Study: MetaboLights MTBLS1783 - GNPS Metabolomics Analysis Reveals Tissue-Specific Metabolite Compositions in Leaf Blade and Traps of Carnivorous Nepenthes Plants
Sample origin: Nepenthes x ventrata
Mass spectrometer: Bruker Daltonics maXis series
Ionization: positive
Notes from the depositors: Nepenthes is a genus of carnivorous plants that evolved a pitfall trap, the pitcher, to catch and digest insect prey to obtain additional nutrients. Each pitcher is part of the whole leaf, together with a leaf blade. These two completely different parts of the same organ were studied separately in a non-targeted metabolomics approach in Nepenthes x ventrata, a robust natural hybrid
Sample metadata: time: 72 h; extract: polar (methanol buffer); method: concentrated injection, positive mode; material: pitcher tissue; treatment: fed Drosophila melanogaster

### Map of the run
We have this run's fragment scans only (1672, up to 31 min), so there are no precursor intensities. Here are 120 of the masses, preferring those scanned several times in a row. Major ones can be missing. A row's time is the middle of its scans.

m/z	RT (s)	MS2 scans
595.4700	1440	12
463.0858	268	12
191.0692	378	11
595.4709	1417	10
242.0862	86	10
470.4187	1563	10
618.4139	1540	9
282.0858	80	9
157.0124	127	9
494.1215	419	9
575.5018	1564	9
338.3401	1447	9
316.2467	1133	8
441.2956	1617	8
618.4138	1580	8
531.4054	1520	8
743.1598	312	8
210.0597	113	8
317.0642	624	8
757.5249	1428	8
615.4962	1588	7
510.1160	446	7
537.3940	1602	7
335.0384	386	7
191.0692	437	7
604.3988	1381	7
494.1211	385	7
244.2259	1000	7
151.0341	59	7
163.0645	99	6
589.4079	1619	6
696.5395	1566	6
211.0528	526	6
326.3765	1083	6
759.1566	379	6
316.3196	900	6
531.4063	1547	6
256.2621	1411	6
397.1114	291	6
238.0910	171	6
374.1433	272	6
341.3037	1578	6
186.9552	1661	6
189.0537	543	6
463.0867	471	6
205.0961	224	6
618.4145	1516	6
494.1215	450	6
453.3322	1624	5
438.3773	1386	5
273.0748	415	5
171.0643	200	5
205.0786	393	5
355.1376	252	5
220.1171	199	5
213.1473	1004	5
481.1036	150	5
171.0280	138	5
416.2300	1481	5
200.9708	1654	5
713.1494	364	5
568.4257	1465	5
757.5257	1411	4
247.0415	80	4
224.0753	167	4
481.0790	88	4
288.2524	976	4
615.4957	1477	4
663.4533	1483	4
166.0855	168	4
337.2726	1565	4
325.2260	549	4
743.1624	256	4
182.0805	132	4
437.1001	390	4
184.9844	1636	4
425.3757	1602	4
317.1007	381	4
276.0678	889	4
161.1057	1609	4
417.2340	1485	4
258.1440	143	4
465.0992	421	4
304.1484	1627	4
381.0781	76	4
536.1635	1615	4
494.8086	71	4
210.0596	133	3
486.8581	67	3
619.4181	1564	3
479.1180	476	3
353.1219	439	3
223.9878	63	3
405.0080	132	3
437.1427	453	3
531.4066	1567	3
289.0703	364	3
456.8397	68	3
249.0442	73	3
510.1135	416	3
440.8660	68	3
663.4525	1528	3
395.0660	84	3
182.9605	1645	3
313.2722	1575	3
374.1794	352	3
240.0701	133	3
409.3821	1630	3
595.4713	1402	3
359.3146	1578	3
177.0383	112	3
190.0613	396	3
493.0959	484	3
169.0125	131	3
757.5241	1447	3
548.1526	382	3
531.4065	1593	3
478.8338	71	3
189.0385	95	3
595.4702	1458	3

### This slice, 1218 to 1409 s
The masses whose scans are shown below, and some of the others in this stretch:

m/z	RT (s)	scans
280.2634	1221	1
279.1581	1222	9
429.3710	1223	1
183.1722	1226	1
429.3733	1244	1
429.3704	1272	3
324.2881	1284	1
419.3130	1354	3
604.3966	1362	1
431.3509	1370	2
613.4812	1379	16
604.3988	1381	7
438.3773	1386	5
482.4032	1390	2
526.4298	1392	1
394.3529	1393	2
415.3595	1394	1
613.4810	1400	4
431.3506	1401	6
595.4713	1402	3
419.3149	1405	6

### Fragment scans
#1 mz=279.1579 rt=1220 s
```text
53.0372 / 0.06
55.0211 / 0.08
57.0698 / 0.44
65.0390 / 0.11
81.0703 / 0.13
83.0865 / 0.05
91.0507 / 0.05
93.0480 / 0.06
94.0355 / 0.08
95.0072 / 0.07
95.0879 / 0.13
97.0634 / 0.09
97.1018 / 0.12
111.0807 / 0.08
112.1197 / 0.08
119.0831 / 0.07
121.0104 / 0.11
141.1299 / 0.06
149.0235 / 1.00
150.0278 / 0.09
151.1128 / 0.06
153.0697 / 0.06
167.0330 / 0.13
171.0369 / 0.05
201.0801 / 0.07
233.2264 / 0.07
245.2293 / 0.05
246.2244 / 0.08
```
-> C16H23O4+; most likely C16H22O4 as [M+H]+. No structure assigned. Confidence 0.84. Likely class: Benzene and substituted derivatives.
Structure candidates for C16H22O4 [M+H]+, most likely first:
0.07 O=C1CCC2(CC1)OOC1(O2)C2CC3CC(C2)CC1C3
0.04 Diisobutyl phthalate, CC(C)COC(=O)c1ccccc1C(=O)OCC(C)C
0.89 other
Annotated peaks:
167.0330 C8H7O4+
153.0697 C12H9+
149.0235 C8H5O3+
111.0807 C7H11O+
97.1018 C7H13+
81.0703 C6H9+
65.0390 C5H5+
57.0698 C4H9+

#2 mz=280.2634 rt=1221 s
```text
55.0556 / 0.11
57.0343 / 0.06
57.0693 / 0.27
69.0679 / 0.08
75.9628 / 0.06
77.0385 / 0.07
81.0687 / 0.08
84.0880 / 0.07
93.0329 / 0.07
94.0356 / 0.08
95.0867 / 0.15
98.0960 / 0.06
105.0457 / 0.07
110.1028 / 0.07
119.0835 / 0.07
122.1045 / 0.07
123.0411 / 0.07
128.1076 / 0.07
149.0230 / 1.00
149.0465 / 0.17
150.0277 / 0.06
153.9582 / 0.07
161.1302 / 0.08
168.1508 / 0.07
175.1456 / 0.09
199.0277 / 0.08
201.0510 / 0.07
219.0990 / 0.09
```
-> Best ion formula, uncertain: C18H34NO+. This scan alone may not settle the call. Much of the strong signal is not assigned to this ion.

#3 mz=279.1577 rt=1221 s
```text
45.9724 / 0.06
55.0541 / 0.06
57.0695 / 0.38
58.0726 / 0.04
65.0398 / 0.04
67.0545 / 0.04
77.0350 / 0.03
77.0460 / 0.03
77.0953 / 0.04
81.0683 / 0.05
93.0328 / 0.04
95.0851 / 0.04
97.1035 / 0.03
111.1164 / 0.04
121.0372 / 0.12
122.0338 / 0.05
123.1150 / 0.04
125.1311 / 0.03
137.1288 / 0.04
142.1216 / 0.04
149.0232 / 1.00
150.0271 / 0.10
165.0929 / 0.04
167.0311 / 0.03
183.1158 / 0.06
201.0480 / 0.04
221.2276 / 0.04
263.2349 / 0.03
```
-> C16H23O4+; most likely C16H22O4 as [M+H]+. No structure assigned. Confidence 0.88. Likely class: Benzene and substituted derivatives.
Structure candidates for C16H22O4 [M+H]+, most likely first:
0.15 O=C1CCC2(CC1)OOC1(O2)C2CC3CC(C2)CC1C3
0.07 Diisobutyl phthalate, CC(C)COC(=O)c1ccccc1C(=O)OCC(C)C
0.05 Dibutyl phthalate, CCCCOC(=O)c1ccccc1C(=O)OCCCC
0.73 other
Annotated peaks:
183.1158 C14H15+
149.0232 C8H5O3+
95.0851 C7H11+
57.0695 C4H9+
55.0541 C4H7+

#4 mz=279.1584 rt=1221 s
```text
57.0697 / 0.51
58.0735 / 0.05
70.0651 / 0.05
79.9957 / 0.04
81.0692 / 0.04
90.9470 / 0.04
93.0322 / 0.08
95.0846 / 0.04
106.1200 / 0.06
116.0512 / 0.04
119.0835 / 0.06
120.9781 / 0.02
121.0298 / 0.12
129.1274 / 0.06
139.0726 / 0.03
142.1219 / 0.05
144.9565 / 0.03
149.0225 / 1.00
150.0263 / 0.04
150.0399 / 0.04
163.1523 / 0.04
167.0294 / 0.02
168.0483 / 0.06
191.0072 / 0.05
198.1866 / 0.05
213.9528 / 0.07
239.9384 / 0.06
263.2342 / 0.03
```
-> C16H23O4+; most likely C16H22O4 as [M+H]+. No structure assigned. Confidence 0.86.
Structure candidates for C16H22O4 [M+H]+, most likely first:
0.14 O=C1CCC2(CC1)OOC1(O2)C2CC3CC(C2)CC1C3
0.13 Dibutyl phthalate, CCCCOC(=O)c1ccccc1C(=O)OCCCC
0.08 Diisobutyl phthalate, CC(C)COC(=O)c1ccccc1C(=O)OCC(C)C
0.65 other
Annotated peaks:
149.0225 C8H5O3+
129.1274 C8H17O+
93.0322 C6H5O+
81.0692 C6H9+
57.0697 C4H9+

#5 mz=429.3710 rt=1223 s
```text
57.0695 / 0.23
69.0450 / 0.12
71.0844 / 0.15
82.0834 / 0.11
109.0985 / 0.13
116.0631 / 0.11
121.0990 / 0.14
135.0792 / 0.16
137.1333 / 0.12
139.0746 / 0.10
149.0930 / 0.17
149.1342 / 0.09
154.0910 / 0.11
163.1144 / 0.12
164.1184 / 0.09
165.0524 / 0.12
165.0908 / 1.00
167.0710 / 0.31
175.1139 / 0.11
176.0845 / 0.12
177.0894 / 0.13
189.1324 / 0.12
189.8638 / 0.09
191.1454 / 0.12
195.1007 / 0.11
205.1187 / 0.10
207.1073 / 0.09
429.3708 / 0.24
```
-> Best ion formula, uncertain: C29H49O2+.

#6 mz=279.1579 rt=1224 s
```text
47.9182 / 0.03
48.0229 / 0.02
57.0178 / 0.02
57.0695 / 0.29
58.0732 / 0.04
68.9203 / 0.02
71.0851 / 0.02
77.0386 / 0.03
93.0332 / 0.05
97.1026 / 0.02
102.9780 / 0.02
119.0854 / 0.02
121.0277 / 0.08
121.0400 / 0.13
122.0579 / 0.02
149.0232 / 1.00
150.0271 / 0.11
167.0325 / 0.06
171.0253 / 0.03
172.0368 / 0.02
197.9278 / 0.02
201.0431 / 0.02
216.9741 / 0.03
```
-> C16H23O4+; most likely C16H22O4 as [M+H]+. No structure assigned. Confidence 0.92.
Structure candidates for C16H22O4 [M+H]+, most likely first:
0.14 Diisobutyl phthalate, CC(C)COC(=O)c1ccccc1C(=O)OCC(C)C
0.09 O=C1CCC2(CC1)OOC1(O2)C2CC3CC(C2)CC1C3
0.07 Dibutyl phthalate, CCCCOC(=O)c1ccccc1C(=O)OCCCC
0.70 other
Annotated peaks:
167.0325 C8H7O4+
149.0232 C8H5O3+
121.0277 C7H5O2+
93.0332 C6H5O+
57.0695 C4H9+

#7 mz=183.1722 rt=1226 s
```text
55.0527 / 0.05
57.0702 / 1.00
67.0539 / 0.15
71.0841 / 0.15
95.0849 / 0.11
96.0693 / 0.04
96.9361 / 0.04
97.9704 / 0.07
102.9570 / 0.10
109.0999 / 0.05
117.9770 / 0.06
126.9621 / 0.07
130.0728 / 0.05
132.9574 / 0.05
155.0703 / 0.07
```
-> C12H23O+; most likely C12H22O as [M+H]+. No structure assigned. This scan alone may not settle the call. Confidence 0.78.
Structure candidates, most likely first:
0.16 Dodecanoic acid, CCCCCCCCCCCC(=O)O as [M+H-H2O]+
0.04 Ethyl decanoate, CCCCCCCCCC(=O)OCC as [M+H-H2O]+
0.04 5-tert-butyl-2-methyl-5-propyl-2H-furan, CCCC1(C(C)(C)C)C=CC(C)O1 as [M+H]+
0.76 other
Annotated peaks:
109.0999 C8H13+ (loss of C4H10O)
95.0849 C7H11+ (loss of C5H12O)
67.0539 C5H7+
57.0702 C4H9+

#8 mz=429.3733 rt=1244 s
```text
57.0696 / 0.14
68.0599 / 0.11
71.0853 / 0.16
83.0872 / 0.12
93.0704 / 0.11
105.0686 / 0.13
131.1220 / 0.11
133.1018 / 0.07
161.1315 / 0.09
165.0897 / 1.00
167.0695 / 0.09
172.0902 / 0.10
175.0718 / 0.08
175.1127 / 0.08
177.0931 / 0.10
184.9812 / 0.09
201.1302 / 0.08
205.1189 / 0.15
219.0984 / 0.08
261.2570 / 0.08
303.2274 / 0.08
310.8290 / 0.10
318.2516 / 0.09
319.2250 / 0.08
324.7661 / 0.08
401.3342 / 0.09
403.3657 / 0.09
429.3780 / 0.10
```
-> Best ion formula, uncertain: C29H49O2+. This scan alone may not settle the call. Confidence 0.72.
Annotated peaks:
261.2570 C19H33+
165.0897 C10H13O2+
161.1315 C12H17+
133.1018 C10H13+
105.0686 C8H9+
93.0704 C7H9+
71.0853 C5H11+
57.0696 C4H9+

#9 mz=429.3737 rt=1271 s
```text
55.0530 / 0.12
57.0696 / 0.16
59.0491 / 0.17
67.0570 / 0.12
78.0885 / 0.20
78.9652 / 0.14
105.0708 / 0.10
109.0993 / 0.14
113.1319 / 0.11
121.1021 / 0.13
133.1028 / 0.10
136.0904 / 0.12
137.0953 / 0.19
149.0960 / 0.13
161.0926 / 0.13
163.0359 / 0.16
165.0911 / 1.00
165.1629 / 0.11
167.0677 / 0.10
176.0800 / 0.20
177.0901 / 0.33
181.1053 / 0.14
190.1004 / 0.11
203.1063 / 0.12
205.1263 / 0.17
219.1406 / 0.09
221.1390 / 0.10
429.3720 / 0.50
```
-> Best ion formula, uncertain: C29H49O2+. This scan alone may not settle the call. Confidence 0.81.
Annotated peaks:
429.3720 precursor
203.1063 C13H15O2+
177.0901 C11H13O2+
165.1629 C12H21+
165.0911 C10H13O2+
149.0960 C10H13O+
137.0953 C9H13O+
113.1319 C8H17+
59.0491 C3H7O+
57.0696 C4H9+

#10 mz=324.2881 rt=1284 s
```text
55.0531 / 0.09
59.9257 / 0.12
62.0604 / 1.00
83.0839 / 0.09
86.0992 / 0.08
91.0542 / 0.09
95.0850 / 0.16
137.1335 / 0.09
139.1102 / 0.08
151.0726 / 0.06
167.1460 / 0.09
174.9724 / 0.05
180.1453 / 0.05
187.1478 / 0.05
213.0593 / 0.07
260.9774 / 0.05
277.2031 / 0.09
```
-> NAE 18:2, C20H37NO2, [M+H]+; N-acylethanolamine by its class-specific fragments.
Annotated peaks:
95.0850 C7H11+
91.0542 C7H7+
62.0604 C2H8NO+
55.0531 C4H7+

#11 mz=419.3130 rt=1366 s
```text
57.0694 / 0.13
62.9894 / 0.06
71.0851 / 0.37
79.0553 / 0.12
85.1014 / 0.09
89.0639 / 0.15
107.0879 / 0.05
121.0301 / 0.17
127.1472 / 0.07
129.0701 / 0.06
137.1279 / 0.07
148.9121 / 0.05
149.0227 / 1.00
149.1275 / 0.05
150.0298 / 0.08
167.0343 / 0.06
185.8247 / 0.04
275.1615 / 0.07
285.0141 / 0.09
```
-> Likely Diisononyl phthalate, CC(C)CCCCCCOC(=O)c1ccccc1C(=O)OCCCCCCC(C)C or a close isomer (C26H42O4, [M+H]+). Confidence 0.83. Likely class: Benzene and substituted derivatives.
Structure candidates for C26H42O4 [M+H]+, most likely first:
0.36 Diisononyl phthalate, CC(C)CCCCCCOC(=O)c1ccccc1C(=O)OCCCCCCC(C)C
0.08 Bis(3,5,5-trimethylhexyl) phthalate, CC(CCOC(=O)c1ccccc1C(=O)OCCC(C)CC(C)(C)C)CC(C)(C)C
0.56 other
Annotated peaks:
167.0343 C8H7O4+
149.0227 C8H5O3+
129.0701 C10H9+
127.1472 C9H19+
85.1014 C6H13+
71.0851 C5H11+
57.0694 C4H9+

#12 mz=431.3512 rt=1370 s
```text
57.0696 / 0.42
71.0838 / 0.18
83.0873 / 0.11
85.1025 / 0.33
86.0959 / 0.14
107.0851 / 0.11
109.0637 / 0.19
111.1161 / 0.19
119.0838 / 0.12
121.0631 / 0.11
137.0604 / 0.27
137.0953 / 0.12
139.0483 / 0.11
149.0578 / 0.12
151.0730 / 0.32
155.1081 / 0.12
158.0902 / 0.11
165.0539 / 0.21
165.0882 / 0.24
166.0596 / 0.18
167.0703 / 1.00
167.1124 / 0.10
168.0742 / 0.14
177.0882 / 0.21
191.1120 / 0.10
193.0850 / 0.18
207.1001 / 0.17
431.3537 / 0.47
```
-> By mass alone: 111.1161 C8H15+, 107.0851 C8H11+, 86.0959 C5H12N+, 57.0696 C4H9+.

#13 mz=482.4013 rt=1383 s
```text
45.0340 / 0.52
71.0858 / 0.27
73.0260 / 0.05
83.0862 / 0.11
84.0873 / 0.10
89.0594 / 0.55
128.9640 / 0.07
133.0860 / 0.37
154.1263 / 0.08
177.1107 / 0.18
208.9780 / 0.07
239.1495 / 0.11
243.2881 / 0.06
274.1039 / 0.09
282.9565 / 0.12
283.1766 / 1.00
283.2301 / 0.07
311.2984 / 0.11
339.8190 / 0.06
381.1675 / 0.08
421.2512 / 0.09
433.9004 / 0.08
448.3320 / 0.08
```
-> C25H56NO7+; most likely C25H52O7 as [M+NH4]+. No structure assigned. This scan alone may not settle the call. Confidence 0.86.
Structure candidates for C25H52O7 [M+NH4]+, most likely first:
0.25 CCCCCCCCCCCCCOCCOCCOCCOCCOCCOCCO
0.05 CCCCCCCCCCCC(C)OCCOCCOCCOCCOCCOCCO (in silico)
0.70 other
Annotated peaks:
239.1495 C10H23O6+
83.0862 C6H11+
71.0858 C5H11+
45.0340 C2H5O+

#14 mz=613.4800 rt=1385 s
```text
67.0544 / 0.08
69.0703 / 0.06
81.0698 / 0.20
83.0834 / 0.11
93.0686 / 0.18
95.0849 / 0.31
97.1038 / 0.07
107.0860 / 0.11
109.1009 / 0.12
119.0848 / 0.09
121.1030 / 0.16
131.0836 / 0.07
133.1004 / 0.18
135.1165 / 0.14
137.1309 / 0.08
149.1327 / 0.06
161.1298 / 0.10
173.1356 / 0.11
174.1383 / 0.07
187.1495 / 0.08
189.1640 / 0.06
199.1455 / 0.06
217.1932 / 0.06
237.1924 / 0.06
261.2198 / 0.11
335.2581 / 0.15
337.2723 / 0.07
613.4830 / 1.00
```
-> C39H65O5+; most likely C39H64O5 as [M+H]+. No structure assigned. Confidence 0.92.
Annotated peaks:
613.4830 precursor
337.2723 C21H37O3+
335.2581 C21H35O3+
261.2198 C18H29O+
217.1932 C16H25+
189.1640 C14H21+
149.1327 C11H17+
135.1165 C10H15+
133.1004 C10H13+
119.0848 C9H11+
109.1009 C8H13+
107.0860 C8H11+
95.0849 C7H11+
81.0698 C6H9+
69.0703 C5H9+
67.0544 C5H7+

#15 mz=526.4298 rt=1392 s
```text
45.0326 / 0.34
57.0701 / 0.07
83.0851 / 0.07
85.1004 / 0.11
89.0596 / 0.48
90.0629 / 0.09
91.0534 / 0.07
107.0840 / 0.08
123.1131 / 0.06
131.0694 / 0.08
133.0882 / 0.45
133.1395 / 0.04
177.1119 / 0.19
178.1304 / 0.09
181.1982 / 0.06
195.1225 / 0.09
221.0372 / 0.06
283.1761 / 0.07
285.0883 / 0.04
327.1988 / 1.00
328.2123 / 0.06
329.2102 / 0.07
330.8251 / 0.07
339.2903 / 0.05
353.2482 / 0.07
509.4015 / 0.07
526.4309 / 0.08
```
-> The ion is C27H60NO8+. Confidence 0.96. Likely class: Organooxygen compounds.
Annotated peaks:
526.4309 precursor
509.4015 C27H57O8+ (loss of NH3)
327.1988 C14H31O8+
283.1761 C12H27O7+
195.1225 C8H19O5+
131.0694 C6H11O3+
91.0534 C7H7+
85.1004 C6H13+
83.0851 C6H11+
57.0701 C4H9+
45.0326 C2H5O+

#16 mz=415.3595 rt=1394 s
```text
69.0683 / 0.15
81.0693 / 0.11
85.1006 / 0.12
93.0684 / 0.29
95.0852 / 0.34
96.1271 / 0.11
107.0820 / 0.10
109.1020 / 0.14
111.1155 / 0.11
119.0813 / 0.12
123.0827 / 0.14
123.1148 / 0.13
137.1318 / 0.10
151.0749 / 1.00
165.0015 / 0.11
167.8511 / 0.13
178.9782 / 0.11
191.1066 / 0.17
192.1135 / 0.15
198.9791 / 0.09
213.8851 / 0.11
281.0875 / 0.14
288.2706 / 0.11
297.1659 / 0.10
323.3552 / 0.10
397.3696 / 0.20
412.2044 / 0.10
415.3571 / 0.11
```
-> By mass alone: 137.1318 C10H17+, 111.1155 C8H15+, 95.0852 C7H11+, 85.1006 C6H13+, 81.0693 C6H9+.

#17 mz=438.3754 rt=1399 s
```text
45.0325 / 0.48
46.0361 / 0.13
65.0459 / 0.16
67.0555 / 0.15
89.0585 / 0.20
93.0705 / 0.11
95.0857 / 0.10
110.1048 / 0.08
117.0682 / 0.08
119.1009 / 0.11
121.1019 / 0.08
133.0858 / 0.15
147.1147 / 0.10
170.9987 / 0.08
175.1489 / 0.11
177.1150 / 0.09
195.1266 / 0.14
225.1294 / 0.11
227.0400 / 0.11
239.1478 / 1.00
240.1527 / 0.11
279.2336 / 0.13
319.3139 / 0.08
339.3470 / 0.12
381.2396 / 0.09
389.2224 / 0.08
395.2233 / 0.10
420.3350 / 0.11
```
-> Best ion formula, uncertain: C23H52NO6+. This scan alone may not settle the call. Confidence 0.73.
Structure candidates for C23H48O6 [M+NH4]+, most likely first:
0.24 2-[2-[2-[2-(2-tridecoxyethoxy)ethoxy]ethoxy]ethoxy]ethanol, CCCCCCCCCCCCCOCCOCCOCCOCCOCCO
0.76 other
Annotated peaks:
239.1478 C10H23O6+
95.0857 C7H11+
93.0705 C7H9+
45.0325 C2H5O+

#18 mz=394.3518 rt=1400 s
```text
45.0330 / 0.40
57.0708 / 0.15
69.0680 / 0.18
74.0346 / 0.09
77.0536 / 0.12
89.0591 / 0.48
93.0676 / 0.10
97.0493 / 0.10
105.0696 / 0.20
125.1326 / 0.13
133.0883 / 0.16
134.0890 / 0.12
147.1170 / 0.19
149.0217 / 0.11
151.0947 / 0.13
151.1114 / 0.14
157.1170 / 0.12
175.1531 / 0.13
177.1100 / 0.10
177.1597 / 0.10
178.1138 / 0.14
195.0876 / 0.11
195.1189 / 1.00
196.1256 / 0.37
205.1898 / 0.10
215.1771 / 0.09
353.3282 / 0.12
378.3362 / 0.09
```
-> Best ion formula, uncertain: C21H48NO5+. This scan alone may not settle the call.

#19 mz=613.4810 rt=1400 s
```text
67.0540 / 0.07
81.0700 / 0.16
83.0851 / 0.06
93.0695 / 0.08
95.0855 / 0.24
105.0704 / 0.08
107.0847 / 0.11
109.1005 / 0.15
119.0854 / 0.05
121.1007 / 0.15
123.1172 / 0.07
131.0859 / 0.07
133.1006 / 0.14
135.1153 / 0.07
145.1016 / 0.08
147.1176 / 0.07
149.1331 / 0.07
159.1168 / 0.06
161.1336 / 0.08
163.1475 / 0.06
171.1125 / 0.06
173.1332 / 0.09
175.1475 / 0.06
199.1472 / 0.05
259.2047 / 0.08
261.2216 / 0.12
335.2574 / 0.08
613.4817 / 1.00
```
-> The ion is C39H65O5+. Confidence 1.00.
Annotated peaks:
613.4817 precursor
335.2574 C21H35O3+
261.2216 C18H29O+
259.2047 C18H27O+
199.1472 C15H19+
175.1475 C13H19+
163.1475 C12H19+
159.1168 C12H15+
149.1331 C11H17+
145.1016 C11H13+
133.1006 C10H13+
131.0859 C10H11+
123.1172 C9H15+
121.1007 C9H13+
119.0854 C9H11+
109.1005 C8H13+
107.0847 C8H11+
105.0704 C8H9+
95.0855 C7H11+
93.0695 C7H9+
83.0851 C6H11+
81.0700 C6H9+
67.0540 C5H7+

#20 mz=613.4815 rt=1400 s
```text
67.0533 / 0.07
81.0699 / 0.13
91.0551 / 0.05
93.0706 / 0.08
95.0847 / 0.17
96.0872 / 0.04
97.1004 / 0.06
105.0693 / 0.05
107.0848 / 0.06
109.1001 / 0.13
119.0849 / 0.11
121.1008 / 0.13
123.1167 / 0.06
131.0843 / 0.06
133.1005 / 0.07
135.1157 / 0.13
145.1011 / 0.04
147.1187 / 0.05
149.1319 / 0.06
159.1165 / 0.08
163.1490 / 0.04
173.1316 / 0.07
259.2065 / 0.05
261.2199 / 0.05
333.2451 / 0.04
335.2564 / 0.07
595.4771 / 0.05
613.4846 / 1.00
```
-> The ion is C39H65O5+. Confidence 1.00. Likely class: Glycerolipids.
Annotated peaks:
613.4846 precursor
335.2564 C21H35O3+
261.2199 C18H29O+
259.2065 C18H27O+
173.1316 C13H17+
159.1165 C12H15+
149.1319 C11H17+
145.1011 C11H13+
135.1157 C10H15+
133.1005 C10H13+
131.0843 C10H11+
123.1167 C9H15+
121.1008 C9H13+
119.0849 C9H11+
109.1001 C8H13+
107.0848 C8H11+
105.0693 C8H9+
97.1004 C7H13+
95.0847 C7H11+
93.0706 C7H9+
81.0699 C6H9+
67.0533 C5H7+

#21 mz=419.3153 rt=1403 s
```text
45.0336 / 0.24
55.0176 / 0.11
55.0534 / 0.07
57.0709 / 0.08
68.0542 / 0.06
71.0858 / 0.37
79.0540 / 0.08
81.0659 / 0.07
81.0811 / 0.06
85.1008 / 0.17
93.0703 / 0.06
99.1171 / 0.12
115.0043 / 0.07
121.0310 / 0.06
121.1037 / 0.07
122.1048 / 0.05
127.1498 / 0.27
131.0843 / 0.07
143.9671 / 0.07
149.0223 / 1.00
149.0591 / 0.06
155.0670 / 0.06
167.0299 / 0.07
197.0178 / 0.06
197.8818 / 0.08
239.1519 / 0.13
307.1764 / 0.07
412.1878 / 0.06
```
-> The ion is C26H43O4+. Confidence 0.98. Likely class: Benzene and substituted derivatives.
Structure candidates for C26H42O4 [M+H]+, most likely first:
0.07 Diisononyl phthalate, CC(C)CCCCCCOC(=O)c1ccccc1C(=O)OCCCCCCC(C)C
0.04 CCCCCCCCCCCOC(=O)c1ccccc1C(=O)OC(CC)C(C)(C)C
0.04 Octyl decyl phthalate, CCCCCCCCCCOC(=O)c1ccccc1C(=O)OCCCCCCCC
0.03 Maxacalcitol, C=C1C(=CC=C2CCCC3(C)C2CCC3C(C)OCCC(C)(C)O)CC(O)CC1O
0.03 bis(4,5,5-trimethylhexyl) benzene-1,2-dicarboxylate, CC(CCCOC(=O)c1ccccc1C(=O)OCCCC(C)C(C)(C)C)C(C)(C)C
0.79 other
Annotated peaks:
149.0591 C9H9O2+
149.0223 C8H5O3+
131.0843 C10H11+
99.1171 C7H15+
93.0703 C7H9+
85.1008 C6H13+
79.0540 C6H7+
71.0858 C5H11+
55.0534 C4H7+
55.0176 C3H3O+
45.0336 C2H5O+

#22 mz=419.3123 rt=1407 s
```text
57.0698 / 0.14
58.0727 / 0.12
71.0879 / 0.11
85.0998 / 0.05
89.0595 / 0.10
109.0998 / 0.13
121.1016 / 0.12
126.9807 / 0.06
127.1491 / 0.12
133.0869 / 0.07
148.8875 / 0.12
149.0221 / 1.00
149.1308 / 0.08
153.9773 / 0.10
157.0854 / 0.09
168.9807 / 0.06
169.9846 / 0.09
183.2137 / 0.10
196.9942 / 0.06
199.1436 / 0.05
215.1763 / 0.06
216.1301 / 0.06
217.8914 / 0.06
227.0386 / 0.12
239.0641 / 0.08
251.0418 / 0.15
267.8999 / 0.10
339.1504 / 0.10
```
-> The ion is C26H43O4+. Confidence 0.99.
Structure candidates for C26H42O4 [M+H]+, most likely first:
0.07 Diisononyl phthalate, CC(C)CCCCCCOC(=O)c1ccccc1C(=O)OCCCCCCC(C)C
0.04 Maxacalcitol, C=C1C(=CC=C2CCCC3(C)C2CCC3C(C)OCCC(C)(C)O)CC(O)CC1O
0.89 other
Annotated peaks:
157.0854 C8H13O3+
149.0221 C8H5O3+
121.1016 C9H13+
57.0698 C4H9+

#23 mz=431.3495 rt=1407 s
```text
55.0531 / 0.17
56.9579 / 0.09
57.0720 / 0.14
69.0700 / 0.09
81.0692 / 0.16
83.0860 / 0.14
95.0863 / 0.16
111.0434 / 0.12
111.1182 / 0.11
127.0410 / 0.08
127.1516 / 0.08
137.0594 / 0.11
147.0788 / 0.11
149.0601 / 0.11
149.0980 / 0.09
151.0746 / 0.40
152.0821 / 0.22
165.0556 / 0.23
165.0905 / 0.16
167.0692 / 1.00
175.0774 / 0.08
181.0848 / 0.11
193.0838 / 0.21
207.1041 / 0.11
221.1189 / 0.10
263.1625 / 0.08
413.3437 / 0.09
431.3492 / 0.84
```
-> C28H47O3+; most likely C28H46O3 as [M+H]+. No structure assigned. Confidence 0.84.
Structure candidates for C28H46O3 [M+H]+, most likely first:
0.16 CC(=CCC1=C(O)C(C)=C(C)C(=O)C1=O)CCCC(C)CCCC(C)CCCC(C)C
0.10 CC1=C(C)C2=C(CCC(C)(CCCC(C)CCCC(C)CCCC(C)C)O2)C(=O)C1=O
0.05 COC1=C(CC=C(C)CCCC(C)CCCC(C)CCCC(C)C)C(=O)C(C)=CC1=O
0.04 Cc1c(O)cc2c(c1C=O)OC(C)(CCCC(C)CCCC(C)CCCC(C)C)CC2
0.65 other
Annotated peaks:
431.3492 precursor
263.1625 C16H23O3+
181.0848 C10H13O3+
167.0692 C9H11O3+
165.0905 C10H13O2+
152.0821 C9H12O2+•
151.0746 C9H11O2+
149.0601 C9H9O2+
137.0594 C8H9O2+
111.0434 C6H7O2+
95.0863 C7H11+
83.0860 C6H11+
81.0692 C6H9+
69.0700 C5H9+
55.0531 C4H7+

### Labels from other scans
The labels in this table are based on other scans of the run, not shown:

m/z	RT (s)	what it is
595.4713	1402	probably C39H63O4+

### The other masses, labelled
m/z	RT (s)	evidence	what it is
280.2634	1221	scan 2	tentatively C18H34NO+ (the spectrum may be mixed)
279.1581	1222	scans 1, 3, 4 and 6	probably C16H22O4 [M+H]+
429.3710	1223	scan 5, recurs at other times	tentatively C29H49O2+ (perhaps background, or a peak's tail)
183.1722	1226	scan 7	probably C12H22O [M+H]+
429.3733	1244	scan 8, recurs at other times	tentatively C29H49O2+ (perhaps background, or a peak's tail)
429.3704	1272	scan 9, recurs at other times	tentatively C29H49O2+ (perhaps background, or a peak's tail)
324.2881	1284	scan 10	NAE 18:2, C20H37NO2 [M+H]+
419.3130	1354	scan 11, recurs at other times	likely Diisononyl phthalate or an isomer, C26H42O4 [M+H]+, usually a lab contaminant (perhaps background, or a peak's tail)
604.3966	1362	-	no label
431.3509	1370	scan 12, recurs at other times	no label (perhaps background, or a peak's tail)
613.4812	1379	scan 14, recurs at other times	probably C39H64O5 [M+H]+ (perhaps background, or a peak's tail)
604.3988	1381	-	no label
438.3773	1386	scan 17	tentatively C23H52NO6+
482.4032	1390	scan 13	probably C25H52O7 [M+NH4]+
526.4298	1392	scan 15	C27H60NO8+
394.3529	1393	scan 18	tentatively C21H48NO5+
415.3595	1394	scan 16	no label
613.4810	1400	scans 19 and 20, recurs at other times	C39H65O5+ (perhaps background, or a peak's tail)
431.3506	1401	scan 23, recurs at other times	probably C28H46O3 [M+H]+ (perhaps background, or a peak's tail)
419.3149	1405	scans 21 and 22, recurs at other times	C26H43O4+ (perhaps background, or a peak's tail)